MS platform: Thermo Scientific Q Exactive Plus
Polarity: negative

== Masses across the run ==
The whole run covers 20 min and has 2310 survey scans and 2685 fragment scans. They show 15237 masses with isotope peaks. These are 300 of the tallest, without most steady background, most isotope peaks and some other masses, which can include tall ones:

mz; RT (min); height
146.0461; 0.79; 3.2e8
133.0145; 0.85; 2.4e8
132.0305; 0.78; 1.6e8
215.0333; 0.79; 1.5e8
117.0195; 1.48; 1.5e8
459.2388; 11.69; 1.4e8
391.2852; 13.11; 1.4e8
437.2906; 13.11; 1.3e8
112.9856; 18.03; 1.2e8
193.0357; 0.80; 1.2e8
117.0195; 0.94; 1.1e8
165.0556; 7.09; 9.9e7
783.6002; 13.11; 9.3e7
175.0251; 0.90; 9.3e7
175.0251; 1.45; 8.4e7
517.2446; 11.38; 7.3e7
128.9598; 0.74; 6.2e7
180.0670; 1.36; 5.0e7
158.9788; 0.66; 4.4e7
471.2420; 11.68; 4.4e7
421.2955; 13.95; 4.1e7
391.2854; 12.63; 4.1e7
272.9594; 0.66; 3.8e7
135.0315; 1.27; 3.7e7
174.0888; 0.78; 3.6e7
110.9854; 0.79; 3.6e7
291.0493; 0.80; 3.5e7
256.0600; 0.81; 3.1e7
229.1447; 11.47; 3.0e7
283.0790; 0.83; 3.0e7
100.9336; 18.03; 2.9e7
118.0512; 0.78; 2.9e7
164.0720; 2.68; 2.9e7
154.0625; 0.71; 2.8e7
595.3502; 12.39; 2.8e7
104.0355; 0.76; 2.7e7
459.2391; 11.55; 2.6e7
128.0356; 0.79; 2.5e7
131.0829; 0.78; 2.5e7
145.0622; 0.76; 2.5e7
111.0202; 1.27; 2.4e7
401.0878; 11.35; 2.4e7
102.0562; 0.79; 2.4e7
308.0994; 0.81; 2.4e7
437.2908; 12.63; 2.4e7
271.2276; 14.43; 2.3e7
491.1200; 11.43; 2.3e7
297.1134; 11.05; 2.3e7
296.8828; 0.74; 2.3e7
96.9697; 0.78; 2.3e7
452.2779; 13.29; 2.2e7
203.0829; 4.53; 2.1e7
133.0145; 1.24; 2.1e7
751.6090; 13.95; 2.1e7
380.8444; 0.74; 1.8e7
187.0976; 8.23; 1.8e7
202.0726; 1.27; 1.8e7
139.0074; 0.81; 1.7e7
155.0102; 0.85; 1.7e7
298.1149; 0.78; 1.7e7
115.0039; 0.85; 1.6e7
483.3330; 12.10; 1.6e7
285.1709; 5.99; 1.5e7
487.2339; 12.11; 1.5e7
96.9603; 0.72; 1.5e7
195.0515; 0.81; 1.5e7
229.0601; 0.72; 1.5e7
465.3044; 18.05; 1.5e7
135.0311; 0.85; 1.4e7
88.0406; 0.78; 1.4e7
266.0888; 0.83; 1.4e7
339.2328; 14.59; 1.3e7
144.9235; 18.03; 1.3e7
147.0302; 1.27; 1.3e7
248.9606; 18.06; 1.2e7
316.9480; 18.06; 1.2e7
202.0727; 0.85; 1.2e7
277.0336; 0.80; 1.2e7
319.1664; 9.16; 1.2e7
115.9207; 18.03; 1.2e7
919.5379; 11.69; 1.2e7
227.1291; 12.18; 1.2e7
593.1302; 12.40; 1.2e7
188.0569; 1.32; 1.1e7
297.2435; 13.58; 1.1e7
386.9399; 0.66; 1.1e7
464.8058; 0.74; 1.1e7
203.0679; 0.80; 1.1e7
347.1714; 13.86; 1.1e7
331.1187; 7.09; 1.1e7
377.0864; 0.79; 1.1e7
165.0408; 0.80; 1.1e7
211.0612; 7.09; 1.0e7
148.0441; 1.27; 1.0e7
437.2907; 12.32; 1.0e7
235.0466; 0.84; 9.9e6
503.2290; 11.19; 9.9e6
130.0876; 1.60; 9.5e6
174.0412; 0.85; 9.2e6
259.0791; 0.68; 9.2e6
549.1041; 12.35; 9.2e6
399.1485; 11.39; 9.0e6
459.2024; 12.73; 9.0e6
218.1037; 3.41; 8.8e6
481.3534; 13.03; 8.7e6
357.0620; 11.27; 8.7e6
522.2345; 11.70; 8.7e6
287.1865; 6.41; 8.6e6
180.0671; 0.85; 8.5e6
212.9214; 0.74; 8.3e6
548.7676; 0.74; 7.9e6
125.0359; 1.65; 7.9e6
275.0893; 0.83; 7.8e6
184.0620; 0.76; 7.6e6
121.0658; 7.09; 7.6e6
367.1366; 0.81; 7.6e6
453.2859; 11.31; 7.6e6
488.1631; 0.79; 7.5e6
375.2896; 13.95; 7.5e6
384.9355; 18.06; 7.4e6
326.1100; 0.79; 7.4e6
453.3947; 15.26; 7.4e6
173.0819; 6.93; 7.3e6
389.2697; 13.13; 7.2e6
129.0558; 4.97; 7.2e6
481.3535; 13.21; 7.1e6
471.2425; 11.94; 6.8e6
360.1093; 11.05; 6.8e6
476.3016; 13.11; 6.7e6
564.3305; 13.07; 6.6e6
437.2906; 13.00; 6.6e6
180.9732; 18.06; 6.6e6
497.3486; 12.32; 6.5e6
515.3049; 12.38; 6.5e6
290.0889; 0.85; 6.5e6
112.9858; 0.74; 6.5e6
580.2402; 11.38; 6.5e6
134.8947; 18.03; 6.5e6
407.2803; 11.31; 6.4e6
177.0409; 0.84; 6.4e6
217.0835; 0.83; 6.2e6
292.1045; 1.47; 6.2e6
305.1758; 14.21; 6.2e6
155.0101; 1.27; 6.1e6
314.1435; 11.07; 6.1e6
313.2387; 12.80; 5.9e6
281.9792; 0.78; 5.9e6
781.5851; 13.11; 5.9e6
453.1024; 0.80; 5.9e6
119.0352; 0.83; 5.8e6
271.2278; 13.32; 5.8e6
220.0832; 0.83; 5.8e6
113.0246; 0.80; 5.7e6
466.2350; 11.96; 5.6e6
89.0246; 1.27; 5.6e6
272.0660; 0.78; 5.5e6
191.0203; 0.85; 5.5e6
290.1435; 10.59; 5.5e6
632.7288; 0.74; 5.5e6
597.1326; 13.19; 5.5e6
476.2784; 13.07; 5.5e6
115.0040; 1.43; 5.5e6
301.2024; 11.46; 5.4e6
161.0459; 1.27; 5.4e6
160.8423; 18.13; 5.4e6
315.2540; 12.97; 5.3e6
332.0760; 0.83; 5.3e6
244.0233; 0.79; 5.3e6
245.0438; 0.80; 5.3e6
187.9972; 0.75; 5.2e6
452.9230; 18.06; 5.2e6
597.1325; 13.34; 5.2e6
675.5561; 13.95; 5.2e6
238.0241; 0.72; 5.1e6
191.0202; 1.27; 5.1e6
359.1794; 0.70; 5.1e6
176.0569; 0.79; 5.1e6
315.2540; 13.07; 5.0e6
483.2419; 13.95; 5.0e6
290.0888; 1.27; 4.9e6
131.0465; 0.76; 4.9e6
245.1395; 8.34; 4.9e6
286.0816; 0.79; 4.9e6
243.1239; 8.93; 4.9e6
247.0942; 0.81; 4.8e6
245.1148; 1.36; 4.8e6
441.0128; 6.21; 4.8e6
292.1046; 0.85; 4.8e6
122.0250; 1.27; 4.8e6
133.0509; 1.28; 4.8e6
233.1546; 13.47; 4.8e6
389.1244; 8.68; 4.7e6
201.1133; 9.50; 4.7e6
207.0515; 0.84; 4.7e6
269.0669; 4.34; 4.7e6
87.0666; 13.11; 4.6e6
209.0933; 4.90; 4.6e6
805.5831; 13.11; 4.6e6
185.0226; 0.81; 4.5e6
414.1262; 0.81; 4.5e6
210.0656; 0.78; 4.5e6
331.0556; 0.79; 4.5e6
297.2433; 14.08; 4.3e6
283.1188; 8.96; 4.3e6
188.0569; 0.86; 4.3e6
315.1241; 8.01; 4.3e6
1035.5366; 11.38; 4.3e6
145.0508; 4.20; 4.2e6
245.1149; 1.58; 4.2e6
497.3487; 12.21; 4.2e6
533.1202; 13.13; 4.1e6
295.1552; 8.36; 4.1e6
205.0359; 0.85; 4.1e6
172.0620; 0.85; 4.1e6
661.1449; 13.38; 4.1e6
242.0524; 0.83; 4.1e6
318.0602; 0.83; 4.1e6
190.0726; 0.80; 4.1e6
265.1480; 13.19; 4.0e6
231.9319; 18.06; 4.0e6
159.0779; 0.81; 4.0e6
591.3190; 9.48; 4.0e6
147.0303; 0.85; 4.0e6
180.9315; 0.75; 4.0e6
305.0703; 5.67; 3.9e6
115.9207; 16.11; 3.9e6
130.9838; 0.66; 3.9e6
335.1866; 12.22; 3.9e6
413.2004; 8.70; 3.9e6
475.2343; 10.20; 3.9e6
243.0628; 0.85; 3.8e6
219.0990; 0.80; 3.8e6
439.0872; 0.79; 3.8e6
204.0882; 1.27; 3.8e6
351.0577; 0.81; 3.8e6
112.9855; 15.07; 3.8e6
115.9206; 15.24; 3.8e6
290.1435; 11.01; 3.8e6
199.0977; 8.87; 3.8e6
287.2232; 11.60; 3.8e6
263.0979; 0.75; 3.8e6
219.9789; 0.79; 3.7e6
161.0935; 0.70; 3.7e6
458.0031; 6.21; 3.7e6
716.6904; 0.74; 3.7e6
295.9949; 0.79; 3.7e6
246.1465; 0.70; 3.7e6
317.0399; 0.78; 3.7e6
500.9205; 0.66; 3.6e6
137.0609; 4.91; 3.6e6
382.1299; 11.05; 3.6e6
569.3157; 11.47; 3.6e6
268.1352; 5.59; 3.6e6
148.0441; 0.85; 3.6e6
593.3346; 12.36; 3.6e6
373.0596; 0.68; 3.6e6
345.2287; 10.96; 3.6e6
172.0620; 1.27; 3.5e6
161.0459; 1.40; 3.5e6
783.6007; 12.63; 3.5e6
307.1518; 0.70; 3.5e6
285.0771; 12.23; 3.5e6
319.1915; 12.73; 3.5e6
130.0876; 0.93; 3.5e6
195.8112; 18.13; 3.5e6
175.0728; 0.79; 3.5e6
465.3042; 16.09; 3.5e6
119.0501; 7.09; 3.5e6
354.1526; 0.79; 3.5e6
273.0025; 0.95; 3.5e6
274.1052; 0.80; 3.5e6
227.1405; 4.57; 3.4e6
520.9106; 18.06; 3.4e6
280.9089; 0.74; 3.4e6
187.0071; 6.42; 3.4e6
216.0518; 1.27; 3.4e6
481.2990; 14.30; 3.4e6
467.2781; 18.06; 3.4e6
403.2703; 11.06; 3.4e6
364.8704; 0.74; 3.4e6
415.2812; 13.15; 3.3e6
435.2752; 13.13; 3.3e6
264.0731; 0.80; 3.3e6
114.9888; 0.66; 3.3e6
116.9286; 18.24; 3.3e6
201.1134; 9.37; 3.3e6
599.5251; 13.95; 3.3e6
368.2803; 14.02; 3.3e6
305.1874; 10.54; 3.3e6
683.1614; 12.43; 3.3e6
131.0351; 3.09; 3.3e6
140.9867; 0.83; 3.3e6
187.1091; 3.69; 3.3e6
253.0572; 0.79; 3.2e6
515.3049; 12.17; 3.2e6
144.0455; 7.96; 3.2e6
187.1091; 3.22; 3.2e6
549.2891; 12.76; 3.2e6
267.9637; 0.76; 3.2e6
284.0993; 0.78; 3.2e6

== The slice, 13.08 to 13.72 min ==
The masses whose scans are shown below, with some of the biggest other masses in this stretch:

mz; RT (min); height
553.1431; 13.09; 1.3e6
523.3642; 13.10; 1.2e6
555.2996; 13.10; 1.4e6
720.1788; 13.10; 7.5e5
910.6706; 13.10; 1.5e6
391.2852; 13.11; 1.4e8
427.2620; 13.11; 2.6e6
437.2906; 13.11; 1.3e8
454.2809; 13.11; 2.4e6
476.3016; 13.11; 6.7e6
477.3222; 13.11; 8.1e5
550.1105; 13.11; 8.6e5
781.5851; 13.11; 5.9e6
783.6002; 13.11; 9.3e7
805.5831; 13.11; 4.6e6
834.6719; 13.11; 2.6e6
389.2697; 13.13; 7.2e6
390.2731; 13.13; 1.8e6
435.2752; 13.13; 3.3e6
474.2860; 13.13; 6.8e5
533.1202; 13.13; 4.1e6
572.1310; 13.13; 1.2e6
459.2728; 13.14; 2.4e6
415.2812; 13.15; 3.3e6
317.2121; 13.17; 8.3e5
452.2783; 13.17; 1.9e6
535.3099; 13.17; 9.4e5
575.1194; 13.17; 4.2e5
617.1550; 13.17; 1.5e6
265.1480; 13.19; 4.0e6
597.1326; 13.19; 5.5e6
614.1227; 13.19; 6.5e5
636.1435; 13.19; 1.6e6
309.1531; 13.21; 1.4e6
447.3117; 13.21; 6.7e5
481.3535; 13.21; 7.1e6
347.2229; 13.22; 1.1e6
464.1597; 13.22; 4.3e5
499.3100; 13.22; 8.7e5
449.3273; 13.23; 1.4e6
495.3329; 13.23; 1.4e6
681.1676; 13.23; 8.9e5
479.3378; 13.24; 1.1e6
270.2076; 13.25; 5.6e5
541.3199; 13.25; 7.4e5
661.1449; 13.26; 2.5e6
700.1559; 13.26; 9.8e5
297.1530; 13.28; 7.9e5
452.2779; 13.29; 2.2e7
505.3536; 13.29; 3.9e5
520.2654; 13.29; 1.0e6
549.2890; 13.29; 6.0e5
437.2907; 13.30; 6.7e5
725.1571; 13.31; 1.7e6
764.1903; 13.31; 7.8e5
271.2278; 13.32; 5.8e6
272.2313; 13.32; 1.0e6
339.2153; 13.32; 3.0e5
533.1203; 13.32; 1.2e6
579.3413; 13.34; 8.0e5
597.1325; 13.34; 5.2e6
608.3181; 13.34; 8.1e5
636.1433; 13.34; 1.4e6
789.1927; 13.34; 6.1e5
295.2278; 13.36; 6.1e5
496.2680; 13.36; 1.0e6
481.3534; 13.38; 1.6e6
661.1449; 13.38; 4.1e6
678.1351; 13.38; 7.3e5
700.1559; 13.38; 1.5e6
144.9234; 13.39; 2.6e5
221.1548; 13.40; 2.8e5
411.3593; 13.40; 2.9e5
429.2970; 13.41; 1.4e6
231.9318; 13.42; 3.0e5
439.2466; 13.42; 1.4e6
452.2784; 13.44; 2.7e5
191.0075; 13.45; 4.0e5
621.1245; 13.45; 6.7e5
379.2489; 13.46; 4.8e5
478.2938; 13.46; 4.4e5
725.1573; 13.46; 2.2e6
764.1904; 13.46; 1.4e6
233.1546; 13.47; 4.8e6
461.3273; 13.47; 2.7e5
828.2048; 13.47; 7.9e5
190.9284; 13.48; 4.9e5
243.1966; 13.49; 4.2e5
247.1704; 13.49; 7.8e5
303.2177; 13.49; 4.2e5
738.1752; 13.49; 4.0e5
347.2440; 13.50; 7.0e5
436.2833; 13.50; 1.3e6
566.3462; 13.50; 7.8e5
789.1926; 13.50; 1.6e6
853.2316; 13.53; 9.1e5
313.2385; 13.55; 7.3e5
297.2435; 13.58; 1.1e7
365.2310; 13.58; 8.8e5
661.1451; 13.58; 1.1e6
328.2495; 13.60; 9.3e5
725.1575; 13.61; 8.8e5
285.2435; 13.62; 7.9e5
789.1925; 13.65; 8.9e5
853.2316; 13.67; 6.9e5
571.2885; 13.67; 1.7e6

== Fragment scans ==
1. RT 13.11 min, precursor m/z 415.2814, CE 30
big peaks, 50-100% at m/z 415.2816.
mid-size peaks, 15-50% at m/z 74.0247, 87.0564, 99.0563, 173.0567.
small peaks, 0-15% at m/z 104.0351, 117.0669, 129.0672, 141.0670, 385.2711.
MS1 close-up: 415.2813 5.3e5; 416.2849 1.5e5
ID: Ion C21H39N2O6-, likely [M-H]- of C21H40N2O6; structure open. Confidence 0.99. Class: Carboxylic acids and derivatives.
Assigned peaks:
74.0247 C2H4NO2-
87.0564 C3H7N2O-
99.0563 C4H7N2O-
104.0351 C3H6NO3-
117.0669 C4H9N2O2-
129.0672 C5H9N2O2-
141.0670 C6H9N2O2-
173.0567 C6H9N2O4-
385.2711 C20H37N2O5- (loss of CH2O)
415.2816 C21H39N2O6- (precursor)
Chance of each structure for C21H40N2O6 [M-H]-:
CCCCCCCCCCCCCC(O)CC(=O)NCC(=O)NC(CO)C(=O)O (in silico) 0.15
CC(C)CCCCCCCCCCC(O)CC(=O)NCC(=O)NC(CO)C(=O)O (in silico) 0.03
something else 0.82

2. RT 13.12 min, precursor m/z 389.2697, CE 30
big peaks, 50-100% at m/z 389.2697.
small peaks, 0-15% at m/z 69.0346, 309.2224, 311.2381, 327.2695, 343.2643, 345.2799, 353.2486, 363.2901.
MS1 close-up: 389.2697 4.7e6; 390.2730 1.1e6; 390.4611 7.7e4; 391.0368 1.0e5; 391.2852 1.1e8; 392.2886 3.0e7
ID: Ion formula C24H37O4-; adduct and structure open. Confidence 1.00. Class: Steroids and steroid derivatives.
Assigned peaks:
69.0346 C4H5O-
309.2224 C22H29O-
311.2381 C22H31O- (loss of C2H6O3)
327.2695 C23H35O- (loss of CH2O3)
343.2643 C23H35O2- (loss of CH2O2)
345.2799 C23H37O2- (loss of CO2)
353.2486 C24H33O2- (loss of 2 H2O)
389.2697 C24H37O4- (precursor)

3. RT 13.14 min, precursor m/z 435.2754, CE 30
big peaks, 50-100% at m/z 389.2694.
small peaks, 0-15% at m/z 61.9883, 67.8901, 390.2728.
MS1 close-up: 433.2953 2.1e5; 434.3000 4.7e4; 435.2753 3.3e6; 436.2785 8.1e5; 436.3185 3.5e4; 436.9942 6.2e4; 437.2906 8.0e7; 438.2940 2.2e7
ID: Ion formula C25H39O6-; adduct and structure open. Confidence 1.00. Class: Steroids and steroid derivatives.
Assigned peaks:
389.2694 C24H37O4- (loss of CH2O2)

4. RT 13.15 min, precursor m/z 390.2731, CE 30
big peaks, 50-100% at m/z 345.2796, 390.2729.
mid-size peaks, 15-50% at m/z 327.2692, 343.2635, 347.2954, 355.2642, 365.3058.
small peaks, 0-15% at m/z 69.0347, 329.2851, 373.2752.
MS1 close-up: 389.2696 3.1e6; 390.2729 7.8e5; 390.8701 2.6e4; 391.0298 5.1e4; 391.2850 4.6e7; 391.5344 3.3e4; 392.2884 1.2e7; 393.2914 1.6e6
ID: Tentatively 12-Ketolithocholic acid, CC(CCC(=O)O)C1CCC2C3CCC4CC(O)CCC4(C)C3CC(=O)C12C or a related isomer (C24H38O4, [M-H]-). Confidence 0.59. Class: Steroids and steroid derivatives. The selected precursor is its M+1 isotope peak.

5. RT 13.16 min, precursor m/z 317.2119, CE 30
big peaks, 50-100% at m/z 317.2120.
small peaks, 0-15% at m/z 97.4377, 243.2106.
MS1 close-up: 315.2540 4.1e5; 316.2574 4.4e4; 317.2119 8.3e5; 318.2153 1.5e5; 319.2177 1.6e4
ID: Best ion formula, uncertain: C20H29O3-. A better scan would help confirm this.

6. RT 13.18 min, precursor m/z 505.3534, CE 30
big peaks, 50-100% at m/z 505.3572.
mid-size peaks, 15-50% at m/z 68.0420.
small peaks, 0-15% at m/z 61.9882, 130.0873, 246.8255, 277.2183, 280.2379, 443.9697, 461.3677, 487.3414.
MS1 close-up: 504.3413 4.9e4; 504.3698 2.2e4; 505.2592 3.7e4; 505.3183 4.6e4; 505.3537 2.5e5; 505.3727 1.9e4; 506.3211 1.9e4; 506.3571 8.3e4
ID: Losses from the precursor: H2O to 487.3414.

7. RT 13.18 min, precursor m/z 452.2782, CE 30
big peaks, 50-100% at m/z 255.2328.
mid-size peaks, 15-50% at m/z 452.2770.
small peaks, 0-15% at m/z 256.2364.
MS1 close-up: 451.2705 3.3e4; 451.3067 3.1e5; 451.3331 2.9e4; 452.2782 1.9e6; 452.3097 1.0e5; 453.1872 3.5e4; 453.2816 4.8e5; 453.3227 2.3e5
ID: Lipid: LPE 16:0 (C21H44NO7P, [M-H]-). The spectrum gives chain length, not branching or attachment site.
Assigned peaks:
255.2328 C16H31O2- (loss of C5H12NO5P)
452.2770 C21H43NO7P- (precursor)

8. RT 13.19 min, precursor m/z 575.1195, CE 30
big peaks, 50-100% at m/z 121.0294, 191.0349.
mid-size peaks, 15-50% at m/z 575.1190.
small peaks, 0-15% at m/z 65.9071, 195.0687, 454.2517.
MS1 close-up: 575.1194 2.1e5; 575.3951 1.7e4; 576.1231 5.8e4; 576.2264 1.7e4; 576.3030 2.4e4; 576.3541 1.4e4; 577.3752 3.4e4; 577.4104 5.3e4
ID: Best ion formula, uncertain: C30H23O12-. Confidence 0.77.
Assigned peaks:
121.0294 C7H5O2-
191.0349 C10H7O4-
575.1190 C30H23O12- (precursor)

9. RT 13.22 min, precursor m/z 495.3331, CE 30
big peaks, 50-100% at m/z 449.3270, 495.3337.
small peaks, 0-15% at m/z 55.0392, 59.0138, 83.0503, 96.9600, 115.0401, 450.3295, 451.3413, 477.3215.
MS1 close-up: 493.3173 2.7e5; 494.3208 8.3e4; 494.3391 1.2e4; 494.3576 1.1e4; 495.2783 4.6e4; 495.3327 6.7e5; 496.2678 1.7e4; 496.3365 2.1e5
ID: Ion formula C28H47O7-; adduct and structure open. Confidence 0.97.
Assigned peaks:
59.0138 C2H3O2-
83.0503 C5H7O-
115.0401 C5H7O3-
449.3270 C27H45O5- (loss of CH2O2)
451.3413 C27H47O5- (loss of CO2)
477.3215 C28H45O6- (loss of H2O)
495.3337 C28H47O7- (precursor)

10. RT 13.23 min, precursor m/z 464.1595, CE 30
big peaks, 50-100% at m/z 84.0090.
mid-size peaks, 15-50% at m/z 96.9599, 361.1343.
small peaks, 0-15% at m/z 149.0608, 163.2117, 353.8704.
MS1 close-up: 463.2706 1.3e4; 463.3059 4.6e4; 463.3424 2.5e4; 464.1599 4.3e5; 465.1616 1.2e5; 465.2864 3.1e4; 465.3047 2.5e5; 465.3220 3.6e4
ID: Formula only (level 4): C19H31NO10S, [M-H]-.
Assigned peaks:
84.0090 C3H2NO2-
96.9599 HO4S-
149.0608 C9H9O2-
361.1343 C16H25O7S- (loss of C3H5NO3)

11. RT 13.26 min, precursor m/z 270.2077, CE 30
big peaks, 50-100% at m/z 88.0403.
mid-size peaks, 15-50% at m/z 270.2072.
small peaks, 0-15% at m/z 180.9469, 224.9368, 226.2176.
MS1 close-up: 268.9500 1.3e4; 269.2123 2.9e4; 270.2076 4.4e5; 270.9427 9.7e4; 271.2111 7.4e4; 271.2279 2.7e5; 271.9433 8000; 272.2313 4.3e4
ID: [M-H]- of C15H29NO3; probably N-Dodecanoyl-N-methylglycine, CCCCCCCCCCCC(=O)N(C)CC(=O)O or a near isomer. Confidence 0.80. Class: Carboxylic acids and derivatives.
Assigned peaks:
88.0403 C3H6NO2- (loss of C12H22O)
226.2176 C14H28NO- (loss of CO2)
270.2072 C15H28NO3- (precursor)
Chance of each structure for C15H29NO3 [M-H]-:
N-Dodecanoyl-N-methylglycine, CCCCCCCCCCCC(=O)N(C)CC(=O)O 0.45
2-(dodecanoylamino)propanoic acid, CCCCCCCCCCCC(=O)NC(C)C(=O)O 0.06
something else 0.49

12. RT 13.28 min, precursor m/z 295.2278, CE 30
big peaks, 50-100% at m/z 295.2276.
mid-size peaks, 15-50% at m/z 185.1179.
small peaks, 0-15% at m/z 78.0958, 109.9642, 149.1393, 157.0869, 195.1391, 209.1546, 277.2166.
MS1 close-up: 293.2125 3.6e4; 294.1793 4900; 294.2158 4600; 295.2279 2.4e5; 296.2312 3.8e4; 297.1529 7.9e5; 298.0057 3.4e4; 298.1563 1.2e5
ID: Ion formula C18H31O3-; adduct and structure open. Confidence 1.00. Class: Fatty Acyls.
Assigned peaks:
157.0869 C8H13O3- (loss of C10H18)
185.1179 C10H17O3- (loss of C8H14)
195.1391 C12H19O2- (loss of C6H12O)
209.1546 C13H21O2- (loss of C5H10O)
277.2166 C18H29O2- (loss of H2O)
295.2276 C18H31O3- (precursor)

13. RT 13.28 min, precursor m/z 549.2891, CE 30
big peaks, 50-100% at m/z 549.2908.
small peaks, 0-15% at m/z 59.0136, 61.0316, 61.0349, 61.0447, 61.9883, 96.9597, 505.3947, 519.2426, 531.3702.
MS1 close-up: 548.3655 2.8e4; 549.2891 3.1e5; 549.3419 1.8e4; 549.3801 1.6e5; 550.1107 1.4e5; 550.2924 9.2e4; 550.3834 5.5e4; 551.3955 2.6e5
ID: No confident match or formula.

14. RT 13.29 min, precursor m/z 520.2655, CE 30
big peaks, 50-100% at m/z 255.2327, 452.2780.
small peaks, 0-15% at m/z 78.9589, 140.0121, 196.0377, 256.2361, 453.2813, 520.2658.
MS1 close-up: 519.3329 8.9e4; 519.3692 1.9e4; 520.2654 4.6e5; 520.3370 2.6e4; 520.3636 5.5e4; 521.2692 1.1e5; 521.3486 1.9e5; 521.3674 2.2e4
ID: Probably LPE 16:0, C21H44NO7P, as [M-H+HCOONa]-. Another ion of the same compound would help confirm this. Confidence 0.71.
Assigned peaks:
78.9589 O3P-
255.2327 C16H31O2-
520.2658 C22H44NNaO9P- (precursor)

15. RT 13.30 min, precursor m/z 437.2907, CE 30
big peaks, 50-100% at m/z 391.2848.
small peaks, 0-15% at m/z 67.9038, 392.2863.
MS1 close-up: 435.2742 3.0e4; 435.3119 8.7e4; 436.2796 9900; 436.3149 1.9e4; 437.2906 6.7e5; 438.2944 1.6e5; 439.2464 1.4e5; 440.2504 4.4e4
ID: Ion formula C25H41O6-; adduct and structure open. Confidence 0.98. Class: Steroids and steroid derivatives. A better scan would help confirm this.
Assigned peaks:
391.2848 C24H39O4- (loss of CH2O2)

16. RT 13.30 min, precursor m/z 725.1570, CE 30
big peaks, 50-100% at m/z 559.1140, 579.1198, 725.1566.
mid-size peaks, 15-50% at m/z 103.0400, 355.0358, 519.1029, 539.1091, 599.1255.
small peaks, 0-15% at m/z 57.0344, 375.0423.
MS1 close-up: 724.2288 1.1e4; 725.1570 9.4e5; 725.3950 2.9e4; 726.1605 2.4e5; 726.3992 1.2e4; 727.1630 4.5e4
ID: Candidate ion formulas, none certain: C25H34N4O19P- 0.29.

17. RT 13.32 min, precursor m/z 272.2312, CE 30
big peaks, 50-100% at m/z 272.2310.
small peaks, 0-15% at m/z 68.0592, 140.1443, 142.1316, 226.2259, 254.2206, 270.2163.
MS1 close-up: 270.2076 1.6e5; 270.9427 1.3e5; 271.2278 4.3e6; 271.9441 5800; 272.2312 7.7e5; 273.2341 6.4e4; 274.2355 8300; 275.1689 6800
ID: Ion formula C16H31O3-; adduct and structure open. The selected precursor is its M+1 isotope peak.

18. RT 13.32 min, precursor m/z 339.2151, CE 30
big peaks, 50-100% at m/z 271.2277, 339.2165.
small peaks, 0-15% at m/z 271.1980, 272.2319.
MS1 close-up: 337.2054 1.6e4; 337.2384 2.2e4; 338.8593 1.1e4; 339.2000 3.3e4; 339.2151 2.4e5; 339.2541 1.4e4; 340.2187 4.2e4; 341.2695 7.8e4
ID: Best ion formula, uncertain: C17H32NaO5-. Another ion of the same compound would help confirm this. Confidence 0.80.
Assigned peaks:
271.2277 C16H31O3- (loss of CHNaO2)
339.2165 C17H32NaO5- (precursor)

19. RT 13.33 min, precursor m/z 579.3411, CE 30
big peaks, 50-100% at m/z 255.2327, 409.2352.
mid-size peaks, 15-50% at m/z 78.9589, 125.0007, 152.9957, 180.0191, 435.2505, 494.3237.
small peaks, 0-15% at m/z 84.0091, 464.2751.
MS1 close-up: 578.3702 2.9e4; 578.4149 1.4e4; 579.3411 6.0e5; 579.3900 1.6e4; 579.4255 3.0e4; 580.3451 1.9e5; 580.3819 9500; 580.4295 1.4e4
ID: Ion formula C28H51O12-; adduct and structure open. A better scan would help confirm this. Much of the strong signal is not assigned to this ion.

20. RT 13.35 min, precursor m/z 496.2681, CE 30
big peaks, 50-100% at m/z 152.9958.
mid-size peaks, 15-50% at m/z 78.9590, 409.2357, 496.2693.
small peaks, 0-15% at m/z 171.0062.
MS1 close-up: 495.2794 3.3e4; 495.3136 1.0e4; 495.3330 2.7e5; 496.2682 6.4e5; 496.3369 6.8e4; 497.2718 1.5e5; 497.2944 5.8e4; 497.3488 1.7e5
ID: C22H44NO9P, seen as [M-H]-: LPS 16:0. (lysophosphatidylserine).
Assigned peaks:
78.9590 O3P-
152.9958 C3H6O5P-
409.2357 C19H38O7P- (loss of C3H5NO2)
496.2693 C22H43NO9P- (precursor)

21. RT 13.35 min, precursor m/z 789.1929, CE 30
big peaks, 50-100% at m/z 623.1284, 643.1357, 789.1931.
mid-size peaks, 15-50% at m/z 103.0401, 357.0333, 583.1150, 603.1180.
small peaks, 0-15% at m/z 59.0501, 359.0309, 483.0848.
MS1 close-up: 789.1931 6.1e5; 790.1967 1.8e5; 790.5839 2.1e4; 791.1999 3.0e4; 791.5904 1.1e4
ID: Losses from the precursor: C6H10O4 to 643.1357.

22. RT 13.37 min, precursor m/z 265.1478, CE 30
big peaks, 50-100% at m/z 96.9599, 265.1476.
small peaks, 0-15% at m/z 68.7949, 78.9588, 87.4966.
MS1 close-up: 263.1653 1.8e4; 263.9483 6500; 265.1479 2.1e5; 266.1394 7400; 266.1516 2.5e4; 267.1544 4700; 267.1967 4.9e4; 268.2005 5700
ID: Ion C12H25O4S-, likely [M-H]- of C12H26O4S; structure open. A better scan would help confirm this. Confidence 0.75.
Assigned peaks:
96.9599 HO4S- (loss of C12H24)
265.1476 C12H25O4S- (precursor)

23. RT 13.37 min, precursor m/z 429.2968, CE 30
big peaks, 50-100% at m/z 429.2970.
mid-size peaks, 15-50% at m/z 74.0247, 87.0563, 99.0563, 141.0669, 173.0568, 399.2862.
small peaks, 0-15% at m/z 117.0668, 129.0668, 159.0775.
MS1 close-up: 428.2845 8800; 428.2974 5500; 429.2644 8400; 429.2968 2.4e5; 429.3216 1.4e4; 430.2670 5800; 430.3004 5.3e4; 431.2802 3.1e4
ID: Ion C22H41N2O6-, likely [M-H]- of C22H42N2O6; structure open. Confidence 0.99. Class: Carboxylic acids and derivatives.
Assigned peaks:
74.0247 C2H4NO2-
87.0563 C3H7N2O-
99.0563 C4H7N2O-
117.0668 C4H9N2O2-
129.0668 C5H9N2O2-
141.0669 C6H9N2O2-
159.0775 C6H11N2O3-
173.0568 C6H9N2O4-
399.2862 C21H39N2O5- (loss of CH2O)
429.2970 C22H41N2O6- (precursor)
Chance of each structure for C22H42N2O6 [M-H]-:
N-3-hydroxy-13-methyl-hexadecanoyl glycyl-serine, CC(C)CCCCCCCCCCCC(O)CC(=O)NCC(=O)NC(CO)C(=O)O 0.24
CCCCCCCCCCCCCCC(O)CC(=O)NCC(=O)NC(CO)C(=O)O (in silico) 0.08
something else 0.68

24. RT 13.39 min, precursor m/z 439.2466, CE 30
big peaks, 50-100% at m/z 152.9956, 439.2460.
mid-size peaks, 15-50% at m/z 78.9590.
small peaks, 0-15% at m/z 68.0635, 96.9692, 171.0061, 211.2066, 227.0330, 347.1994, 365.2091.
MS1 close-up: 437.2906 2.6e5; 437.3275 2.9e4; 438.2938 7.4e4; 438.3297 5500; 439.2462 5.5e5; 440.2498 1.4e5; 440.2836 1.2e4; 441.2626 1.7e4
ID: Tentatively the lipid LPG O-14:1 (C20H41O8P, [M-H]-). Confidence 0.67.
Assigned peaks:
78.9590 O3P-
96.9692 H2O4P-
152.9956 C3H6O5P-
171.0061 C3H8O6P-
211.2066 C14H27O-
227.0330 C6H12O7P-
347.1994 C17H32O5P- (loss of C3H8O3)
365.2091 C17H34O6P- (loss of C3H6O2)
439.2460 C20H40O8P- (precursor)

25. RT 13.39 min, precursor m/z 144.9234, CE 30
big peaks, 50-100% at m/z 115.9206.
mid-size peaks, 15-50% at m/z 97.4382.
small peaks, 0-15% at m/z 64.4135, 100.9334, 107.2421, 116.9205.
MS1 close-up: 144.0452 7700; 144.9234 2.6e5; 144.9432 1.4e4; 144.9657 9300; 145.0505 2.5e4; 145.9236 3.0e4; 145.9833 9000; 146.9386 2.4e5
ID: Likely inorganic or metal-containing ion. A better scan would help confirm this. Confidence 0.78.

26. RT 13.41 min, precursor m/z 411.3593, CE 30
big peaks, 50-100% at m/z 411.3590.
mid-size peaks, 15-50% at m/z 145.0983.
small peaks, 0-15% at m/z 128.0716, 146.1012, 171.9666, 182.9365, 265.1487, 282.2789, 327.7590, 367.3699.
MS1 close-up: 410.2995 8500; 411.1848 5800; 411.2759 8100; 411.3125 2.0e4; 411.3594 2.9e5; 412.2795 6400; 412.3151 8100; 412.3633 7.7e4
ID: Ion C24H47N2O3-, likely [M-H]- of C24H48N2O3; structure open. Confidence 0.82.
Assigned peaks:
145.0983 C6H13N2O2-
282.2789 C18H36NO- (loss of C6H11NO2)
367.3699 C23H47N2O- (loss of CO2)
411.3590 C24H47N2O3- (precursor)
Chance of each structure for C24H48N2O3 [M-H]-:
2-amino-6-(octadecanoylamino)hexanoic acid, CCCCCCCCCCCCCCCCCC(=O)NCCCCC(N)C(=O)O 0.22
Lys-C18:0, CCCCCCCCCCCCCCCCCC(=O)NC(CCCCN)C(=O)O 0.05
something else 0.73

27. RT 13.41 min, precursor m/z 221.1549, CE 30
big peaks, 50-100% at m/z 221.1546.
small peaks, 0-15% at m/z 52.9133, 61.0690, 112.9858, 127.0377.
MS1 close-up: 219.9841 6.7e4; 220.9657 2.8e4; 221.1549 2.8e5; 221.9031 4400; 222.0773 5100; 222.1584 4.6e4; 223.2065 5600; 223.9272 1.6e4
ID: Best ion formula, uncertain: C14H21O2-.

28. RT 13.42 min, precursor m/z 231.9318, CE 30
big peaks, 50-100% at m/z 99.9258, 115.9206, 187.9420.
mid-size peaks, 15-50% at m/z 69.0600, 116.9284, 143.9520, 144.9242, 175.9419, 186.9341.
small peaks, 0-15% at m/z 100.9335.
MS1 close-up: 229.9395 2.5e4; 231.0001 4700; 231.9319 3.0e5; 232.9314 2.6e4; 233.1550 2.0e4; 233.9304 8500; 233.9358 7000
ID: Likely inorganic or metal-containing ion. Confidence 0.80.

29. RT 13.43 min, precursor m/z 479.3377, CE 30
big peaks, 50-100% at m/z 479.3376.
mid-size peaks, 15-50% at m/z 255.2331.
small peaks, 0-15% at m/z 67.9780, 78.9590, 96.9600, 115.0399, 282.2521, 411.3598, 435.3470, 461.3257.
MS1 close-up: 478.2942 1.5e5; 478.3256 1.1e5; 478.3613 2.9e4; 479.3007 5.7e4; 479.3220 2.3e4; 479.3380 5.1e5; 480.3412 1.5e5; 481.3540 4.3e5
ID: Best ion formula, uncertain: C28H47O6-. Confidence 0.90.
Assigned peaks:
115.0399 C5H7O3-
255.2331 C16H31O2-
435.3470 C27H47O4- (loss of CO2)
461.3257 C28H45O5- (loss of H2O)
479.3376 C28H47O6- (precursor)

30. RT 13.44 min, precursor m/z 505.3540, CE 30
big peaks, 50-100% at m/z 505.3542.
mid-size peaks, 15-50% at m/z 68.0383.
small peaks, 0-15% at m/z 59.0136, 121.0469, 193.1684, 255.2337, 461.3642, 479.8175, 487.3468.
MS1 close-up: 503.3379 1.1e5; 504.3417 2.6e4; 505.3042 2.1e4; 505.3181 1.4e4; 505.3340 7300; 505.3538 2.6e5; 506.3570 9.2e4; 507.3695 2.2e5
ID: Best ion formula, uncertain: C30H49O6-.

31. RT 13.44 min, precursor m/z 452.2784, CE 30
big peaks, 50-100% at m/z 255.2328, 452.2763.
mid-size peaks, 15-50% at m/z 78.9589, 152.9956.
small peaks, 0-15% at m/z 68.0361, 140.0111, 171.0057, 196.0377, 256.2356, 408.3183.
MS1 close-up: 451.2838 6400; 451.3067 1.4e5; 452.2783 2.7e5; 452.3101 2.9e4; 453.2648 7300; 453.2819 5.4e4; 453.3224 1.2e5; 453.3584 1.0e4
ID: LPE 16:0, C21H44NO7P, [M-H]-; lysophosphatidylethanolamine by its class-specific fragments.
Assigned peaks:
78.9589 O3P-
152.9956 C3H6O5P-
171.0057 C3H8O6P-
196.0377 C5H11NO5P-
255.2328 C16H31O2- (loss of C5H12NO5P)
452.2763 C21H43NO7P- (precursor)

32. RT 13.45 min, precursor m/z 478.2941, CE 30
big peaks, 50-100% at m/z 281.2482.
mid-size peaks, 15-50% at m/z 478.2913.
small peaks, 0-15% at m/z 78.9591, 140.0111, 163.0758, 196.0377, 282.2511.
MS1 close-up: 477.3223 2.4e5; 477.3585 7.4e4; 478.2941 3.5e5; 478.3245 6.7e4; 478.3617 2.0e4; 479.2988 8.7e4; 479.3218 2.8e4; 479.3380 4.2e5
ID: Fragments are those of a lysophosphatidylethanolamine. Mass fits LPE 18:1, C23H46NO7P, as [M-H]-. The chain is known only by its carbons and double bonds.
Assigned peaks:
78.9591 O3P-
163.0758 C10H11O2-
196.0377 C5H11NO5P-
281.2482 C18H33O2- (loss of C5H12NO5P)
478.2913 C23H45NO7P- (precursor)

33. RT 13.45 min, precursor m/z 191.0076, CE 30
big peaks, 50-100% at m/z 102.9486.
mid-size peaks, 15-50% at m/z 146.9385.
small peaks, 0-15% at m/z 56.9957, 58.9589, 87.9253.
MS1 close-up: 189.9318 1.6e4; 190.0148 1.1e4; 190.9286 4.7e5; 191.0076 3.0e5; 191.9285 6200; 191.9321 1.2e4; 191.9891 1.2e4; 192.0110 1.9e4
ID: Ion formula C6H4N2NaO4-; adduct and structure open. Another ion of the same compound would help confirm this. Much of the strong signal is not assigned to this ion. The spectrum may be mixed.

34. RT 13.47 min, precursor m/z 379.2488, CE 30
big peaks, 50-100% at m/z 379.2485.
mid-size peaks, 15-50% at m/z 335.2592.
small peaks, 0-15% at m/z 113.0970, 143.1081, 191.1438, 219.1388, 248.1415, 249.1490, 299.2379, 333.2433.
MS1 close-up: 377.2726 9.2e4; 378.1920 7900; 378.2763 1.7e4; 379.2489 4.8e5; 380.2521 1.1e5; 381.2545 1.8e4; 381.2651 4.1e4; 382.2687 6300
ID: Ion formula C22H35O5-; adduct and structure open. Confidence 1.00. Class: Fatty Acyls.
Assigned peaks:
113.0970 C7H13O-
143.1081 C8H15O2-
191.1438 C13H19O- (loss of C9H16O4)
219.1388 C14H19O2- (loss of C8H16O3)
249.1490 C15H21O3- (loss of C7H14O2)
299.2379 C21H31O- (loss of CH4O4)
333.2433 C21H33O3- (loss of CH2O2)
335.2592 C21H35O3- (loss of CO2)
379.2485 C22H35O5- (precursor)

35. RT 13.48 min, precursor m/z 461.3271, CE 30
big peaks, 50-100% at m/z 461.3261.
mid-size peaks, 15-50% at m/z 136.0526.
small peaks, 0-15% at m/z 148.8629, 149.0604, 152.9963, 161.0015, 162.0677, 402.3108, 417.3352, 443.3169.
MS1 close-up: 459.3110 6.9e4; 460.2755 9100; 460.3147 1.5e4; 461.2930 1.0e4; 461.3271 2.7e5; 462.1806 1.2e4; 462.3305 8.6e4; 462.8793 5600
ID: Ion C28H45O5-, likely [M-H]- of C28H46O5; structure open. Confidence 0.96. Class: Prenol lipids.
Assigned peaks:
136.0526 C8H8O2-•
149.0604 C9H9O2-
162.0677 C10H10O2-•
417.3352 C27H45O3- (loss of CO2)
443.3169 C28H43O4- (loss of H2O)
461.3261 C28H45O5- (precursor)

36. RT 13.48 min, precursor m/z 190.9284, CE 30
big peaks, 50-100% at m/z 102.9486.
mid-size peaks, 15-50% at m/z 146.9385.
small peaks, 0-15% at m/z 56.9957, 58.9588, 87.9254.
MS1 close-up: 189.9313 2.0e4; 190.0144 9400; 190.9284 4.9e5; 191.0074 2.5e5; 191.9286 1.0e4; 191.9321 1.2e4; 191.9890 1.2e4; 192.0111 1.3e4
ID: Likely inorganic or metal-containing ion. Confidence 0.80.

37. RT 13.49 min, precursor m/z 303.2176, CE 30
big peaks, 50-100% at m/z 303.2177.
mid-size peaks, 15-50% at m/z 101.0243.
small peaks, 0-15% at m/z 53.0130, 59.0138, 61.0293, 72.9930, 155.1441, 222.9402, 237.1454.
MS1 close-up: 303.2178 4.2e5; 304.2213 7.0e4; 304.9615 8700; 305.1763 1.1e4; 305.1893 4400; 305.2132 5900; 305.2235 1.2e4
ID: Ion C16H31O5-, likely [M-H]- of C16H32O5; structure open. Confidence 0.99. Class: Carboxylic acids and derivatives.
Assigned peaks:
59.0138 C2H3O2-
61.0293 C2H5O2-
72.9930 C2HO3-
101.0243 C4H5O3-
155.1441 C10H19O- (loss of C6H12O4)
303.2177 C16H31O5- (precursor)
Chance of each structure for C16H32O5 [M-H]-:
2-[2-(2-decoxyethoxy)ethoxy]acetic acid, CCCCCCCCCCOCCOCCOCC(=O)O (in silico) 0.19
2-(1-decoxy-3-methoxypropan-2-yl)oxyacetic acid, CCCCCCCCCCOCC(COC)OCC(=O)O 0.03
CCCCCC(CCC)COCCOCCOCC(=O)O (in silico) 0.03
something else 0.75

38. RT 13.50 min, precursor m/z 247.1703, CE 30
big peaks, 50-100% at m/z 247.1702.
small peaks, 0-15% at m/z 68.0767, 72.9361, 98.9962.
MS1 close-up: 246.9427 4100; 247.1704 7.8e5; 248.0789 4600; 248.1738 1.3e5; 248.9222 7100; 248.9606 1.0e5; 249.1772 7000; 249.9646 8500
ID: Best ion formula, uncertain: C16H23O2-.

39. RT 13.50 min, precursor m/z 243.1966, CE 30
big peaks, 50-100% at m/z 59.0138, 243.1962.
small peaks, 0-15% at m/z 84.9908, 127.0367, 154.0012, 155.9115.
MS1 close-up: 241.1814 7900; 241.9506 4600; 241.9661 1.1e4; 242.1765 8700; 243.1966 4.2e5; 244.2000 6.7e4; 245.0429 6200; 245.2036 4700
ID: Ion C14H27O3-, likely [M-H]- of C14H28O3; structure open. Confidence 0.98.
Assigned peaks:
59.0138 C2H3O2- (loss of C12H24O)
243.1962 C14H27O3- (precursor)
Chance of each structure for C14H28O3 [M-H]-:
hydroxytetradecanoate, CCCCCCCCCCCC(O)CC(=O)O 0.41
something else 0.59

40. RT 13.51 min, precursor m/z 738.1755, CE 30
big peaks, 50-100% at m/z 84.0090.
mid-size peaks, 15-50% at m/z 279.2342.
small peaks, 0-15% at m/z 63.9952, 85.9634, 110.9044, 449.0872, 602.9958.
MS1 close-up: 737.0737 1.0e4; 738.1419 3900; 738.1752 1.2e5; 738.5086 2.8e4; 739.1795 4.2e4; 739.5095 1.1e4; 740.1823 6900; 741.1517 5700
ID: Candidate ion formulas, none certain: C39H33NO12P- 0.12.

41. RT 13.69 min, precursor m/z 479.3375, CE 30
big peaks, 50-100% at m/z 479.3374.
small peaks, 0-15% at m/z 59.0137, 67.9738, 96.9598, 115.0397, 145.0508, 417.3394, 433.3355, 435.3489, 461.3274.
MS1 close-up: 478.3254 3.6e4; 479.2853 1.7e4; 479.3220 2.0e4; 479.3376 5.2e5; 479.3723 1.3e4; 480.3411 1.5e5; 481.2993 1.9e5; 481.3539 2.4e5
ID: Ion formula C28H47O6-; adduct and structure open. Confidence 0.94.
Assigned peaks:
59.0137 C2H3O2-
115.0397 C5H7O3-
145.0508 C6H9O4-
417.3394 C27H45O3- (loss of CH2O3)
435.3489 C27H47O4- (loss of CO2)
461.3274 C28H45O5- (loss of H2O)
479.3374 C28H47O6- (precursor)

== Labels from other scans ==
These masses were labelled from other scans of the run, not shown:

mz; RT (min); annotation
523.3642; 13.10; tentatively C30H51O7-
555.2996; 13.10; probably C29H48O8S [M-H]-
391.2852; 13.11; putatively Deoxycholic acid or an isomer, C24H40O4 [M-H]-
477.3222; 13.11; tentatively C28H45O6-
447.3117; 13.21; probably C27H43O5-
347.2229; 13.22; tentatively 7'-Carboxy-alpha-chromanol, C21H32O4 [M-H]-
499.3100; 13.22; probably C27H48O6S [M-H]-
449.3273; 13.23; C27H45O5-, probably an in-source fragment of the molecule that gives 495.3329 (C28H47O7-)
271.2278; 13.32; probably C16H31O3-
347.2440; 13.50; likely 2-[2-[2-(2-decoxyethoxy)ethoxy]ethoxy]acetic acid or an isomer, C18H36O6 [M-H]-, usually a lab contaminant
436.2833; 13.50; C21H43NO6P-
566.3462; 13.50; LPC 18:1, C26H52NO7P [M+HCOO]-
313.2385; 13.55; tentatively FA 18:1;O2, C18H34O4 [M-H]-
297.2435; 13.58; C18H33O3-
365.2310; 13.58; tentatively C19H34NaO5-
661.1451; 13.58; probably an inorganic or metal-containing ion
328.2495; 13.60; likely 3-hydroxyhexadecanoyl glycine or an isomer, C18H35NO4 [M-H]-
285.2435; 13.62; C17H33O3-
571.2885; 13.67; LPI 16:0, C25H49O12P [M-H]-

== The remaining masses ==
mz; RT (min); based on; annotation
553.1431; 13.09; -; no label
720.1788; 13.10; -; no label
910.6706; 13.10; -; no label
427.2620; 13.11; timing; probably [M+Cl]- of the molecule that gives 391.2852 (putatively Deoxycholic acid or an isomer)
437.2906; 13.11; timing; probably [M+HCOO]- of the molecule that gives 391.2852 (putatively Deoxycholic acid or an isomer)
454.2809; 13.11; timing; probably [M+NO3]- of the molecule that gives 391.2852 (putatively Deoxycholic acid or an isomer)
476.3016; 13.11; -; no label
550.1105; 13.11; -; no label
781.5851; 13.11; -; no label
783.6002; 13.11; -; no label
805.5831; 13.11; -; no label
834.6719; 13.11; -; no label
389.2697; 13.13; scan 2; C24H37O4-
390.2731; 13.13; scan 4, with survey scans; probably an isotope peak of 389.2697
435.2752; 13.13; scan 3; C25H39O6-
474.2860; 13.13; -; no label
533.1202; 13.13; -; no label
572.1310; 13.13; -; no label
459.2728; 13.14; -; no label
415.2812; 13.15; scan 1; probably C21H40N2O6 [M-H]-
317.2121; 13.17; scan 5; tentatively C20H29O3-
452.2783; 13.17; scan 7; LPE 16:0, C21H44NO7P [M-H]-
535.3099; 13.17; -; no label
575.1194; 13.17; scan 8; tentatively C30H23O12-
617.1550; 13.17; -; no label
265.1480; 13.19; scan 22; probably C12H26O4S [M-H]-
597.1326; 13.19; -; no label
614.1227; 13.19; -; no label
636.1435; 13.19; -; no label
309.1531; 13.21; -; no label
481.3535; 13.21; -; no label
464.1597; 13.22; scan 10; probably C19H31NO10S [M-H]-
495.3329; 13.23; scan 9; C28H47O7-
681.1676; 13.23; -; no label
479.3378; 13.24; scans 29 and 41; tentatively C28H47O6-
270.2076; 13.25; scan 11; likely N-Dodecanoyl-N-methylglycine or an isomer, C15H29NO3 [M-H]-, usually a lab contaminant
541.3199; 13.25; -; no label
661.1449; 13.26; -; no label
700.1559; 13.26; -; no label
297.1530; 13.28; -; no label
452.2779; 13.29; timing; probably [M-H]- of the molecule that gives 520.2654 (likely LPE 16:0)
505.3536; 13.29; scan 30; tentatively C30H49O6-
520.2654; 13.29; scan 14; likely LPE 16:0, C21H44NO7P [M-H+HCOONa]-
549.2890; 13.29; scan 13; no label
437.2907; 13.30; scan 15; probably C25H41O6-
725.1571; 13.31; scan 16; no label
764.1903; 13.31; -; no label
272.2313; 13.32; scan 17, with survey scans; probably an isotope peak of 271.2278
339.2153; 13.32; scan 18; tentatively C17H32NaO5-
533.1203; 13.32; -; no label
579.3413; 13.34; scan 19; probably C28H51O12- (the spectrum may be mixed)
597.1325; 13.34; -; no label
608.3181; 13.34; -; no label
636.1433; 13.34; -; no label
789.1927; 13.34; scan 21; no label
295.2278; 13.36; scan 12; C18H31O3-
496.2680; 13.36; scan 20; putatively LPS 16:0, C22H44NO9P [M-H]-
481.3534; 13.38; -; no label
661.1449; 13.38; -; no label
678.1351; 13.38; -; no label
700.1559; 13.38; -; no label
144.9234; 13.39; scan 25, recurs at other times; probably an inorganic or metal-containing ion (perhaps background, or a peak's tail)
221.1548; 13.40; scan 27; tentatively C14H21O2-
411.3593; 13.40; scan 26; probably C24H48N2O3 [M-H]-
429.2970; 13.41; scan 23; probably C22H42N2O6 [M-H]-
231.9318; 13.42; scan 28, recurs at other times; probably an inorganic or metal-containing ion (perhaps background, or a peak's tail)
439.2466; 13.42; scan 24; tentatively LPG O-14:1, C20H41O8P [M-H]-
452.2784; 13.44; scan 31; LPE 16:0, C21H44NO7P [M-H]-
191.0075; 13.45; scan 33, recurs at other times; probably C6H4N2NaO4- (the spectrum may be mixed) (perhaps background, or a peak's tail)
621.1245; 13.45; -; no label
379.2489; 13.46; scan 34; C22H35O5-
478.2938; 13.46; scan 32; LPE 18:1, C23H46NO7P [M-H]-
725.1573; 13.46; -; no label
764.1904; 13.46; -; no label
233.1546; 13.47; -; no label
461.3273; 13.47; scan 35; probably C28H46O5 [M-H]-
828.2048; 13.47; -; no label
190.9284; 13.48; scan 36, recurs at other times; probably an inorganic or metal-containing ion (perhaps background, or a peak's tail)
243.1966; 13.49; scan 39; probably C14H28O3 [M-H]-
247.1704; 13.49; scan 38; tentatively C16H23O2-
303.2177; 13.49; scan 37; probably C16H32O5 [M-H]-
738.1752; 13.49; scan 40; no label
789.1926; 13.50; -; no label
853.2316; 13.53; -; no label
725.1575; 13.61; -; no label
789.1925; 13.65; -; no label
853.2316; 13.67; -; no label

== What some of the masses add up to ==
- At 13.11 min, 4 masses probably come from one molecule, putatively Deoxycholic acid or an isomer (C24H40O4): 391.2852 [M-H]-, 437.2906 [M+HCOO]-, 427.2620 [M+Cl]- and 454.2809 [M+NO3]-.
- At 13.29 min, 2 masses probably come from one molecule, likely LPE 16:0 (C21H44NO7P): 520.2654 [M-H+HCOONa]- and 452.2779 [M-H]-.